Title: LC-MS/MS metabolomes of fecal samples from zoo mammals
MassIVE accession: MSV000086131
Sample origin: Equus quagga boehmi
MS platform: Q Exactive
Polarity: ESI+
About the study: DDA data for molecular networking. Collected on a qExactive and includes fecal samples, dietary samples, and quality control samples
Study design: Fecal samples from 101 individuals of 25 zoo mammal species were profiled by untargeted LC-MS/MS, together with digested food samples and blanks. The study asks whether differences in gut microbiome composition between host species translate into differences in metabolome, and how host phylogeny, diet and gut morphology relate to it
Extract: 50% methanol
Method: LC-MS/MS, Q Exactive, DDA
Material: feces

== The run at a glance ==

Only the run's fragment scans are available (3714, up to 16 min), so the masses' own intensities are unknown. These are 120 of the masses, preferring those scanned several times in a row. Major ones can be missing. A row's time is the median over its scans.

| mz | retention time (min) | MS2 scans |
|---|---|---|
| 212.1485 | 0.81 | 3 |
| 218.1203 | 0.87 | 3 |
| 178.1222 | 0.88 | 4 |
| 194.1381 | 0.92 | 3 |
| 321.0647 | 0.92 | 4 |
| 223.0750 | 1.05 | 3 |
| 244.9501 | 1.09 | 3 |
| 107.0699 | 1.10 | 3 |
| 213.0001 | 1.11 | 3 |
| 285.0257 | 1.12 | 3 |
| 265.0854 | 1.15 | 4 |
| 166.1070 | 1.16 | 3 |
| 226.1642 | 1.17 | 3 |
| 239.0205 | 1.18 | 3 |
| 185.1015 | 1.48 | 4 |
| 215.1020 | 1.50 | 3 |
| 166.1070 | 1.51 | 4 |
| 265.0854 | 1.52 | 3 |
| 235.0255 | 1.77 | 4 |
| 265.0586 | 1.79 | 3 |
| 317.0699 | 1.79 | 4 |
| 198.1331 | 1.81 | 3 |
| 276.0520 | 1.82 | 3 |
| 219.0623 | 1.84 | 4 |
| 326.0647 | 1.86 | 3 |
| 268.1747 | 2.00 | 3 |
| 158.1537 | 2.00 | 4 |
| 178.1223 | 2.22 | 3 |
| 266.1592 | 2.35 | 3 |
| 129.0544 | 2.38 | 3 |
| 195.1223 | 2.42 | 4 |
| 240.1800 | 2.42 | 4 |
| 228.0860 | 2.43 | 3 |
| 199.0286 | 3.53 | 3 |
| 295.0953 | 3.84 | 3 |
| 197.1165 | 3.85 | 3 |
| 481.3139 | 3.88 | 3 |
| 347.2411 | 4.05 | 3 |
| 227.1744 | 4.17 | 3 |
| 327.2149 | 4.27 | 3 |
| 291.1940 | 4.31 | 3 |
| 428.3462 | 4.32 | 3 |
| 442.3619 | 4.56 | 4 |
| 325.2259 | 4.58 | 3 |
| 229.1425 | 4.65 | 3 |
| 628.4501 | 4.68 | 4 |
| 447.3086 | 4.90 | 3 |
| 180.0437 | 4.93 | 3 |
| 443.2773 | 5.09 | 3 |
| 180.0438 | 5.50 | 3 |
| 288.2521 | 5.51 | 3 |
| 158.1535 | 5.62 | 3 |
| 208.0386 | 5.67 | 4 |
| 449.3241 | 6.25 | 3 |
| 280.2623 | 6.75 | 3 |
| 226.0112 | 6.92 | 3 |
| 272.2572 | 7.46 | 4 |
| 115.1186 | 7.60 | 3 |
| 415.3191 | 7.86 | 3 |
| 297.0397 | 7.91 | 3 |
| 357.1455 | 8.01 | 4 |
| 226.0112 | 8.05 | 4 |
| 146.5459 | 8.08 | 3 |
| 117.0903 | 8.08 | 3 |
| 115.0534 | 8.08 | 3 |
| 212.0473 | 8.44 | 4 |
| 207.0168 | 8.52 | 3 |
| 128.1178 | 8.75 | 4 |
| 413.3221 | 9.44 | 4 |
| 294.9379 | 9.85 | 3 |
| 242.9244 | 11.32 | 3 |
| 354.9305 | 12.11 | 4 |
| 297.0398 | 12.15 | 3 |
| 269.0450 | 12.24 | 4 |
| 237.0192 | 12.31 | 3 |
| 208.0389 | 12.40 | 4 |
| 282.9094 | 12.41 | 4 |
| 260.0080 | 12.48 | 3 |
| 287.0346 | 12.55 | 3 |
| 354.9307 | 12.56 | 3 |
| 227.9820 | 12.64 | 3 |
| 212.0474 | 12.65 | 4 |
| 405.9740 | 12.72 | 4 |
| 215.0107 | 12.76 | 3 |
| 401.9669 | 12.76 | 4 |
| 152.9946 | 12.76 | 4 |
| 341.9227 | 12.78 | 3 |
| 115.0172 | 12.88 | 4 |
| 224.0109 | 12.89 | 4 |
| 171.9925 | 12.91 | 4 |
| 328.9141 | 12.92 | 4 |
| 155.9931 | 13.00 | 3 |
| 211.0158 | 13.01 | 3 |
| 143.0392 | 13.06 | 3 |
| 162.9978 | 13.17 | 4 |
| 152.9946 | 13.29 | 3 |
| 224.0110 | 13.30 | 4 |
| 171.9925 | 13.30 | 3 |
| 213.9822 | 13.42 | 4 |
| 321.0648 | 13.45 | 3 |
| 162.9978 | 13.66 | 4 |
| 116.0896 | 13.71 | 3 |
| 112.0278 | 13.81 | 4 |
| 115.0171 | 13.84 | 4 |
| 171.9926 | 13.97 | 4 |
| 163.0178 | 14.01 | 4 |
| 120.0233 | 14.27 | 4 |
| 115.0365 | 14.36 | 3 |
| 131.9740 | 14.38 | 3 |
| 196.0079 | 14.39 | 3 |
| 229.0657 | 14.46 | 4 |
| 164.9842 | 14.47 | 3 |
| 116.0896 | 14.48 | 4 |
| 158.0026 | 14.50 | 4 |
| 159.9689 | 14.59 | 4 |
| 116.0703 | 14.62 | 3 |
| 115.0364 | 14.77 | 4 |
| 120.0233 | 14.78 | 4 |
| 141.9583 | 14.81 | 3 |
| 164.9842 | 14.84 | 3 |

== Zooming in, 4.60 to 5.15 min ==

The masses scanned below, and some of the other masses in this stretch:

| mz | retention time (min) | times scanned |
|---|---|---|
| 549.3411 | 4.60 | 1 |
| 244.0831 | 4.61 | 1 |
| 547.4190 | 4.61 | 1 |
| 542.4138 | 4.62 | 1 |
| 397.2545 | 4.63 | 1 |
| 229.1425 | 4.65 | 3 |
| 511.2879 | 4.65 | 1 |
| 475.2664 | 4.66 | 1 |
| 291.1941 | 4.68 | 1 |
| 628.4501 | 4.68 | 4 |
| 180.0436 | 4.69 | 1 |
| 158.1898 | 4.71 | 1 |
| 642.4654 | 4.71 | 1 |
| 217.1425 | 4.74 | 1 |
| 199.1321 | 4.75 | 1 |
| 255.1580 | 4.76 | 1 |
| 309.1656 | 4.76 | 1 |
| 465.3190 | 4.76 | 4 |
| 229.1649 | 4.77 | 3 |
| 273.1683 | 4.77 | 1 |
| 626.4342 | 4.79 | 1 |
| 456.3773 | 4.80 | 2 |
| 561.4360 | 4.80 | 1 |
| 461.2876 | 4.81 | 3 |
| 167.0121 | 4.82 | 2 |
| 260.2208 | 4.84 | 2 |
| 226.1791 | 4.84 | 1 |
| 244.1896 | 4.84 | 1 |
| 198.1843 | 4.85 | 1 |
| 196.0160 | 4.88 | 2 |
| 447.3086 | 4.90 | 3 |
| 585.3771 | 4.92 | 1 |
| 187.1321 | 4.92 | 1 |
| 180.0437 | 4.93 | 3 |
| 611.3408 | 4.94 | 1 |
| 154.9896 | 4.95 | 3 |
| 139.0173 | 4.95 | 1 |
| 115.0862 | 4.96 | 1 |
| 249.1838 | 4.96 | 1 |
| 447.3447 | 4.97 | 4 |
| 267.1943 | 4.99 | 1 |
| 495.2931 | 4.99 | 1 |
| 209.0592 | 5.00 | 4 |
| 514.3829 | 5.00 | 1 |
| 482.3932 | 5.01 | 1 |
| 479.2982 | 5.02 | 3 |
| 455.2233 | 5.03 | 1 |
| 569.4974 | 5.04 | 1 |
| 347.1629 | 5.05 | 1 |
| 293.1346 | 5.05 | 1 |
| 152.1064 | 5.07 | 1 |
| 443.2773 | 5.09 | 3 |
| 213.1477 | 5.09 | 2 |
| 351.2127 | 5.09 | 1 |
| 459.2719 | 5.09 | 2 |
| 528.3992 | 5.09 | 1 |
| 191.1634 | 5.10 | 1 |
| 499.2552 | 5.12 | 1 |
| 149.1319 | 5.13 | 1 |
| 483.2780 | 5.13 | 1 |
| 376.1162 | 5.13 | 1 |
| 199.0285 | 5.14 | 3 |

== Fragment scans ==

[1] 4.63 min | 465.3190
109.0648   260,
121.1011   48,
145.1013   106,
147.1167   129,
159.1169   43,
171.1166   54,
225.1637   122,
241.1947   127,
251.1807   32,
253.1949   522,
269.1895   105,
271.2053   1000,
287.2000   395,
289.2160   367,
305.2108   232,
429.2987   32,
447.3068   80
Ion formula C27H45O6+; adduct and structure open. Estimated probability 0.99.
Fragment ions: m/z 305.2108 C19H29O3+; m/z 289.2160 C19H29O2+; m/z 287.2000 C19H27O2+; m/z 271.2053 C19H27O+; m/z 253.1949 C19H25+; m/z 241.1947 C18H25+; m/z 225.1637 C17H21+; m/z 171.1166 C13H15+; m/z 159.1169 C12H15+; m/z 147.1167 C11H15+; m/z 145.1013 C11H13+; m/z 121.1011 C9H13+; m/z 109.0648 C7H9O+

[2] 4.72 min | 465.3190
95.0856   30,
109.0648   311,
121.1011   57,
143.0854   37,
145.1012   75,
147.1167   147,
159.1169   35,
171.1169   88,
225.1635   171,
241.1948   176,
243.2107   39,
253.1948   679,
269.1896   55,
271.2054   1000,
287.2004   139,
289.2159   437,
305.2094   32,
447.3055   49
Ion formula C27H45O6+; adduct and structure open. Estimated probability 0.99.
Fragment ions: m/z 289.2159 C19H29O2+; m/z 287.2004 C19H27O2+; m/z 271.2054 C19H27O+; m/z 253.1948 C19H25+; m/z 241.1948 C18H25+; m/z 225.1635 C17H21+; m/z 171.1169 C13H15+; m/z 147.1167 C11H15+; m/z 145.1012 C11H13+; m/z 121.1011 C9H13+; m/z 109.0648 C7H9O+

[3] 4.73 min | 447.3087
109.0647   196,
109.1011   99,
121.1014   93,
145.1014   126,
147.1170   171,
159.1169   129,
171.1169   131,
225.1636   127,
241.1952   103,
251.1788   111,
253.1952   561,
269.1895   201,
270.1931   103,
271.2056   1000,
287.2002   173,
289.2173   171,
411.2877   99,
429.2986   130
Ion formula C27H43O5+; adduct and structure open. Estimated probability 0.99.
Fragment ions: m/z 429.2986 C27H41O4+ loss of H2O; m/z 287.2002 C19H27O2+; m/z 271.2056 C19H27O+; m/z 269.1895 C19H25O+; m/z 253.1952 C19H25+; m/z 241.1952 C18H25+; m/z 225.1636 C17H21+; m/z 171.1169 C13H15+; m/z 159.1169 C12H15+; m/z 147.1170 C11H15+; m/z 145.1014 C11H13+; m/z 121.1014 C9H13+; m/z 109.1011 C8H13+; m/z 109.0647 C7H9O+

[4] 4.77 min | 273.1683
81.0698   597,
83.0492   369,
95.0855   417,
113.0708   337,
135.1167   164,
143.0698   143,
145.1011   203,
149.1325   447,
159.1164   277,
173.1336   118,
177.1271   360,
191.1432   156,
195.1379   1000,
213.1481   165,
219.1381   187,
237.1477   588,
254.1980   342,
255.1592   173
Ion C14H25O5+, likely [M+H]+ of C14H24O5; structure open. Estimated probability 0.86.
Fragment ions: m/z 255.1592 C14H23O4+ loss of H2O; m/z 237.1477 C14H21O3+ loss of 2 H2O; m/z 219.1381 C14H19O2+ loss of 3 H2O; m/z 213.1481 C12H21O3+ loss of C2H4O2; m/z 195.1379 C12H19O2+ loss of C2H6O3; m/z 191.1432 C13H19O+; m/z 177.1271 C12H17O+; m/z 159.1164 C12H15+; m/z 149.1325 C11H17+; m/z 145.1011 C11H13+; m/z 143.0698 C7H11O3+; m/z 135.1167 C10H15+; m/z 95.0855 C7H11+; m/z 83.0492 C5H7O+; m/z 81.0698 C6H9+

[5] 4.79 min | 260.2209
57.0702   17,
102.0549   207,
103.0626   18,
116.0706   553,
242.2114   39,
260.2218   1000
Ion C14H30NO3+, likely [M+H]+ of C14H29NO3; structure open. Estimated probability 0.90.
Fragment ions: m/z 260.2218 C14H30NO3+ precursor; m/z 242.2114 C14H28NO2+ loss of H2O; m/z 116.0706 C5H10NO2+; m/z 102.0549 C4H8NO2+

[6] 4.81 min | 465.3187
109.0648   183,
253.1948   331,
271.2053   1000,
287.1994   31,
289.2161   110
Ion formula C27H45O6+; adduct and structure open. Estimated probability 0.99.
Fragment ions: m/z 289.2161 C19H29O2+; m/z 271.2053 C19H27O+; m/z 253.1948 C19H25+; m/z 109.0648 C7H9O+

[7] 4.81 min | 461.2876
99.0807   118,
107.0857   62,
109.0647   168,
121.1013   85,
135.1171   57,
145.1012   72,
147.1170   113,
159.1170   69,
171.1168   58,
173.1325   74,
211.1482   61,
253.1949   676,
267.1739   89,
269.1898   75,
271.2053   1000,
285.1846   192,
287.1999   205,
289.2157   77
Ion formula C27H41O6+; adduct and structure open. Estimated probability 0.99. Class: Steroids and steroid derivatives.
Fragment ions: m/z 289.2157 C19H29O2+; m/z 287.1999 C19H27O2+; m/z 285.1846 C19H25O2+; m/z 271.2053 C19H27O+; m/z 269.1898 C19H25O+; m/z 267.1739 C19H23O+; m/z 253.1949 C19H25+; m/z 211.1482 C16H19+; m/z 173.1325 C13H17+; m/z 171.1168 C13H15+; m/z 159.1170 C12H15+; m/z 147.1170 C11H15+; m/z 145.1012 C11H13+; m/z 135.1171 C10H15+; m/z 121.1013 C9H13+; m/z 109.0647 C7H9O+; m/z 107.0857 C8H11+; m/z 99.0807 C6H11O+

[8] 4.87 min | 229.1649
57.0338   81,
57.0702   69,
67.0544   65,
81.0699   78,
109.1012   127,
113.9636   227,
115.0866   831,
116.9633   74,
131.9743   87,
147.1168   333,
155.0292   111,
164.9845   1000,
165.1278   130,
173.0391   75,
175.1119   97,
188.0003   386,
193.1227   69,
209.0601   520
Ion formula C10H21N4O2+; adduct and structure open. This scan alone may not settle the call. Some main peaks are unassigned, so the spectrum may be mixed.

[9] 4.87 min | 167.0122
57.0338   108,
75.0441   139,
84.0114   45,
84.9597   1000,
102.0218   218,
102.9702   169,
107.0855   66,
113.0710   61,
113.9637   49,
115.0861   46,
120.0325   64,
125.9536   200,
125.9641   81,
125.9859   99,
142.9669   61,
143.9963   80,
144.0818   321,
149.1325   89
Likely calcium adduct ion: CaC5H7N2O2+. Estimated probability 0.60.

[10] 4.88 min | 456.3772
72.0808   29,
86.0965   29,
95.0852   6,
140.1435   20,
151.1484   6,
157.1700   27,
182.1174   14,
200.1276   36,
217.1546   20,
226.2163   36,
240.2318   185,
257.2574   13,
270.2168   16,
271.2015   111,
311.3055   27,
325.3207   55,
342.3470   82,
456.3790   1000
Ion C25H50N3O4+, likely [M+H]+ of C25H49N3O4; structure open. Estimated probability 0.92. Class: Fatty Acyls.
Fragment ions: m/z 456.3790 C25H50N3O4+ precursor; m/z 342.3470 C20H44N3O+; m/z 325.3207 C20H41N2O+; m/z 311.3055 C19H39N2O+; m/z 271.2015 C14H27N2O3+; m/z 270.2168 C14H28N3O2+; m/z 240.2318 C15H30NO+; m/z 226.2163 C14H28NO+; m/z 217.1546 C10H21N2O3+; m/z 200.1276 C10H18NO3+; m/z 182.1174 C10H16NO2+; m/z 157.1700 C9H21N2+; m/z 140.1435 C9H18N+; m/z 86.0965 C5H12N+; m/z 72.0808 C4H10N+
Structure candidates for C25H49N3O4 [M+H]+, most likely first: CCCCCCCCCCC(=O)NCCCCNCCCCCNC(=O)CCCC(=O)O (in silico) 18%; other 82%

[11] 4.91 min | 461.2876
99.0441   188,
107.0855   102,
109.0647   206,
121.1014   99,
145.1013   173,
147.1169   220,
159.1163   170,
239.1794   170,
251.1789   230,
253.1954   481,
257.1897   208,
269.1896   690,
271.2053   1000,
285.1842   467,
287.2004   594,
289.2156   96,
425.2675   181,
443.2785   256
Ion formula C27H41O6+; adduct and structure open. Estimated probability 0.93. Class: Steroids and steroid derivatives.
Fragment ions: m/z 443.2785 C27H39O5+ loss of H2O; m/z 425.2675 C27H37O4+ loss of 2 H2O; m/z 289.2156 C19H29O2+; m/z 287.2004 C19H27O2+; m/z 285.1842 C19H25O2+; m/z 271.2053 C19H27O+; m/z 269.1896 C19H25O+; m/z 257.1897 C18H25O+; m/z 253.1954 C19H25+; m/z 251.1789 C19H23+; m/z 239.1794 C18H23+; m/z 159.1163 C12H15+; m/z 147.1169 C11H15+; m/z 145.1013 C11H13+; m/z 121.1014 C9H13+; m/z 109.0647 C7H9O+; m/z 107.0855 C8H11+; m/z 99.0441 C5H7O2+

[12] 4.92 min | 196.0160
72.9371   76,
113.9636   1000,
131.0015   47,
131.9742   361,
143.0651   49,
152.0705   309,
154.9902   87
Likely iron adduct ion: FeC6H10N3O+. Estimated probability 0.86.

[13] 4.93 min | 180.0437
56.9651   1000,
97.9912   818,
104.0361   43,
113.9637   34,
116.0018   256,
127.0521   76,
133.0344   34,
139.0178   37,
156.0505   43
Likely calcium adduct ion: CaC6H10N3O+. Estimated probability 0.94.

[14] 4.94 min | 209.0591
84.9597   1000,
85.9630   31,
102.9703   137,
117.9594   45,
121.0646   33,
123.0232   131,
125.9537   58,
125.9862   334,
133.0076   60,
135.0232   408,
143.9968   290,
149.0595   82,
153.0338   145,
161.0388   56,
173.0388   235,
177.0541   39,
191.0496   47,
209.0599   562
Likely calcium adduct ion: CaC8H13N2O2+. This scan alone may not settle the call. Estimated probability 0.80.

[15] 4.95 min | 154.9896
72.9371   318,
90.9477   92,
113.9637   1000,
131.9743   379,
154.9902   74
Reads as inorganic or metal-containing ion. Estimated probability 0.80.

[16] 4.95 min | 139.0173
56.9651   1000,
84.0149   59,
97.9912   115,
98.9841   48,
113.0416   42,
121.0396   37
Likely calcium adduct ion: CaC4H7N2O+. Estimated probability 0.92.

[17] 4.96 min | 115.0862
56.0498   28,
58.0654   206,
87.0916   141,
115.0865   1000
Tentatively 1,3-Dimethyl-2-imidazolidinone, CN1CCN(C)C1=O (C5H10N2O, [M+H]+). Estimated probability 0.68.
Fragment ions: m/z 115.0865 C5H11N2O+ precursor; m/z 87.0916 C4H11N2+ loss of CO; m/z 58.0654 C3H8N+ loss of C2H3NO; m/z 56.0498 C3H6N+ loss of C2H5NO
Structure candidates for C5H10N2O [M+H]+, most likely first: 1,3-Dimethyl-2-imidazolidinone, CN1CCN(C)C1=O 68%; 1-methylpiperazin-2-one, CN1CCNCC1=O 7%; other 25%

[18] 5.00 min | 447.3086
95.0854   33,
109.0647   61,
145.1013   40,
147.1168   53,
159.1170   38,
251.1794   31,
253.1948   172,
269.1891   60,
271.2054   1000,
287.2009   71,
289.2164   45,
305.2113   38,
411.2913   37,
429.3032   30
Ion C27H43O5+, likely [M+H]+ of C27H42O5; structure open. Estimated probability 0.84. Class: Steroids and steroid derivatives.
Fragment ions: m/z 289.2164 C19H29O2+; m/z 287.2009 C19H27O2+; m/z 271.2054 C19H27O+; m/z 269.1891 C19H25O+; m/z 253.1948 C19H25+; m/z 147.1168 C11H15+; m/z 109.0647 C7H9O+

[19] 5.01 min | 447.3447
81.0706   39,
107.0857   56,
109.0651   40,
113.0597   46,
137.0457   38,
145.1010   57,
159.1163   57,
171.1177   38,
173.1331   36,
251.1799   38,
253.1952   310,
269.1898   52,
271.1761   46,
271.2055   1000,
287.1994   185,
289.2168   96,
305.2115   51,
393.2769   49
Tentative composition C28H47O4+. Estimated probability 0.58.
Fragment ions: m/z 305.2115 C19H29O3+; m/z 289.2168 C19H29O2+; m/z 287.1994 C19H27O2+; m/z 271.2055 C19H27O+; m/z 159.1163 C12H15+; m/z 145.1010 C11H13+; m/z 113.0597 C6H9O2+; m/z 107.0857 C8H11+

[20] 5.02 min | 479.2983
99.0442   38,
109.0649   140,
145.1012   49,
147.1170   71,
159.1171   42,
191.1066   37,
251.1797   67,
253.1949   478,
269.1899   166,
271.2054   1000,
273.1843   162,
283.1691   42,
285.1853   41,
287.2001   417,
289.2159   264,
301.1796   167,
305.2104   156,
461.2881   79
Ion formula C27H43O7+; adduct and structure open. Estimated probability 0.94.
Fragment ions: m/z 461.2881 C27H41O6+ loss of H2O; m/z 305.2104 C19H29O3+; m/z 301.1796 C19H25O3+; m/z 289.2159 C19H29O2+; m/z 287.2001 C19H27O2+; m/z 285.1853 C19H25O2+; m/z 273.1843 C18H25O2+; m/z 271.2054 C19H27O+; m/z 269.1899 C19H25O+; m/z 253.1949 C19H25+; m/z 251.1797 C19H23+; m/z 159.1171 C12H15+; m/z 147.1170 C11H15+; m/z 145.1012 C11H13+; m/z 109.0649 C7H9O+

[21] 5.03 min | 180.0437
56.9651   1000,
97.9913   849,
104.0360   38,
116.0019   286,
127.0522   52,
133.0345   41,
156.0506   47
Likely calcium adduct ion: CaC6H10N3O+. Estimated probability 0.94.

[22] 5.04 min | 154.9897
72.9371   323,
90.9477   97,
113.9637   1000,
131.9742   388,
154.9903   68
Reads as inorganic or metal-containing ion. Estimated probability 0.80.

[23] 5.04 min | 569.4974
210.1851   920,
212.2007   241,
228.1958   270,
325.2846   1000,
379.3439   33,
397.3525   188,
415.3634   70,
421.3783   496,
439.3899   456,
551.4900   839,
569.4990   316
C32H65N4O4+ fits the precursor's mass; [M+H]+ of C32H64N4O4. Structure not assigned.
Fragment ions: m/z 569.4990 C32H65N4O4+ precursor; m/z 551.4900 C32H63N4O3+ loss of H2O; m/z 439.3899 C26H51N2O3+; m/z 421.3783 C26H49N2O2+; m/z 415.3634 C22H47N4O3+; m/z 397.3525 C22H45N4O2+; m/z 325.2846 C19H37N2O2+; m/z 228.1958 C13H26NO2+; m/z 212.2007 C13H26NO+; m/z 210.1851 C13H24NO+

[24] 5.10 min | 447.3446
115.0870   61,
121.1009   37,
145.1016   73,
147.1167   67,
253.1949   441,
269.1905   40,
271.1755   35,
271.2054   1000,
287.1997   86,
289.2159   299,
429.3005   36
Tentative composition C28H47O4+. Estimated probability 0.58.
Fragment ions: m/z 289.2159 C19H29O2+; m/z 287.1997 C19H27O2+; m/z 271.2054 C19H27O+; m/z 147.1167 C11H15+; m/z 145.1016 C11H13+

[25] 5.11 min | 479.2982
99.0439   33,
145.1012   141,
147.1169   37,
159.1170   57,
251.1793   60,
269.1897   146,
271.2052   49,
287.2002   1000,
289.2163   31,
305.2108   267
Ion formula C27H43O7+; adduct and structure open. Estimated probability 0.94.
Fragment ions: m/z 305.2108 C19H29O3+; m/z 287.2002 C19H27O2+; m/z 271.2052 C19H27O+; m/z 269.1897 C19H25O+; m/z 251.1793 C19H23+; m/z 159.1170 C12H15+; m/z 145.1012 C11H13+

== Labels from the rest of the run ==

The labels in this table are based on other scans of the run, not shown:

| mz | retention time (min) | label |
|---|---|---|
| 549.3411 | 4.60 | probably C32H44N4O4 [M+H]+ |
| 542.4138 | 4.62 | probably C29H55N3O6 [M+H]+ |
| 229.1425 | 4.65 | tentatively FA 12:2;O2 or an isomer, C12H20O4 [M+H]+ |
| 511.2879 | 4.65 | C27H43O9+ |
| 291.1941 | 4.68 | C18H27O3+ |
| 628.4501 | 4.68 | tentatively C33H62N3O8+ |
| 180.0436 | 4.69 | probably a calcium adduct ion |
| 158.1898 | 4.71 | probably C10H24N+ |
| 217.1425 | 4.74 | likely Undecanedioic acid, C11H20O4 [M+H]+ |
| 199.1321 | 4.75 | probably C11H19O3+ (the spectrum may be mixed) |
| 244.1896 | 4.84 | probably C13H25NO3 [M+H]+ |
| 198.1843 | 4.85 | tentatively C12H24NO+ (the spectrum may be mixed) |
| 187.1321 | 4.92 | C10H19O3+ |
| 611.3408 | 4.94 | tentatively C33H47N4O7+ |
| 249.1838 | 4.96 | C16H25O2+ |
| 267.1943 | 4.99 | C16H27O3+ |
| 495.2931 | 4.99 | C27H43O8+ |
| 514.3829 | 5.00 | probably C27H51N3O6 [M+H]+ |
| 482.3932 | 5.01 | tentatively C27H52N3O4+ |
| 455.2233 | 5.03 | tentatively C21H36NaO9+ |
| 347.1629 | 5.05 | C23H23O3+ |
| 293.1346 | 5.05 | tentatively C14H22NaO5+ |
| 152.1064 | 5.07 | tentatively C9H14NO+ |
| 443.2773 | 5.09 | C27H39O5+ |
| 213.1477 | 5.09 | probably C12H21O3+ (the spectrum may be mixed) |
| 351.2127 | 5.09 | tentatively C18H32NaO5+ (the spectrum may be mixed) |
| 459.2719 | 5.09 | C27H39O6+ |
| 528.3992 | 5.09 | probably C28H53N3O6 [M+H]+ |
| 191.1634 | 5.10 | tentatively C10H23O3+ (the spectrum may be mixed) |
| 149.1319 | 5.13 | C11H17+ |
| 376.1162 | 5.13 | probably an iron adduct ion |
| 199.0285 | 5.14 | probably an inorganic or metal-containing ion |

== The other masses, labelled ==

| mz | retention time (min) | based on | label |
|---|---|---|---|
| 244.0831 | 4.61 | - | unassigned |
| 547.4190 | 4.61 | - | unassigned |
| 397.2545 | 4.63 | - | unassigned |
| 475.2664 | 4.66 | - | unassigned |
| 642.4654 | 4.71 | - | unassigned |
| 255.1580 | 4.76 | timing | probably [M+H-H2O]+ of the molecule that gives 273.1683 (C14H24O5) |
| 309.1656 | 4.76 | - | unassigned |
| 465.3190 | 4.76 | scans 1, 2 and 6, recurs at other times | C27H45O6+ (perhaps background, or a peak's tail) |
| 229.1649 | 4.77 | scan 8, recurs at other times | probably C10H21N4O2+ (the spectrum may be mixed) (perhaps background, or a peak's tail) |
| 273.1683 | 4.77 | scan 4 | probably C14H24O5 [M+H]+ |
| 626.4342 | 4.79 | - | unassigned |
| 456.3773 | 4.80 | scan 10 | probably C25H49N3O4 [M+H]+ |
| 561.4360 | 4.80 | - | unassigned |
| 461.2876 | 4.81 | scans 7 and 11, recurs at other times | C27H41O6+ (perhaps background, or a peak's tail) |
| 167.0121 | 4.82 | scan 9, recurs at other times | probably a calcium adduct ion (perhaps background, or a peak's tail) |
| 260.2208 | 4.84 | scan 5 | probably C14H29NO3 [M+H]+ |
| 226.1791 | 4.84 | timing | probably [M+H-H2O]+ of the molecule that gives 244.1896 (C13H25NO3) |
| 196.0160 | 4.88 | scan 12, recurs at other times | probably an iron adduct ion (perhaps background, or a peak's tail) |
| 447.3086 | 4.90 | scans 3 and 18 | probably C27H42O5 [M+H]+ |
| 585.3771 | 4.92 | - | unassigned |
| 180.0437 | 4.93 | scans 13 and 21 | probably a calcium adduct ion |
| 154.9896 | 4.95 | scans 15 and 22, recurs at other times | probably an inorganic or metal-containing ion (perhaps background, or a peak's tail) |
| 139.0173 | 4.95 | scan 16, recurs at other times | probably a calcium adduct ion (perhaps background, or a peak's tail) |
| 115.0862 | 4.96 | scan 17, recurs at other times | tentatively 1,3-Dimethyl-2-imidazolidinone, C5H10N2O [M+H]+ (perhaps background, or a peak's tail) |
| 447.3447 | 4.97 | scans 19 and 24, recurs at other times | tentatively C28H47O4+ (perhaps background, or a peak's tail) |
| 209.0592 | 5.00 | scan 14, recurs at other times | probably a calcium adduct ion (perhaps background, or a peak's tail) |
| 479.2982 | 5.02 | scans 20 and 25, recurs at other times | C27H43O7+ (perhaps background, or a peak's tail) |
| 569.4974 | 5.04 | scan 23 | probably C32H64N4O4 [M+H]+ |
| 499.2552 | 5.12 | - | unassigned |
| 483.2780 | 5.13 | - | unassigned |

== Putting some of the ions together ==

- At 4.77 min, 2 masses probably come from one molecule, C14H24O5: 273.1683 [M+H]+ and 255.1580 [M+H-H2O]+.
- At 4.84 min, 2 masses probably come from one molecule, C13H25NO3: 244.1896 [M+H]+ and 226.1791 [M+H-H2O]+.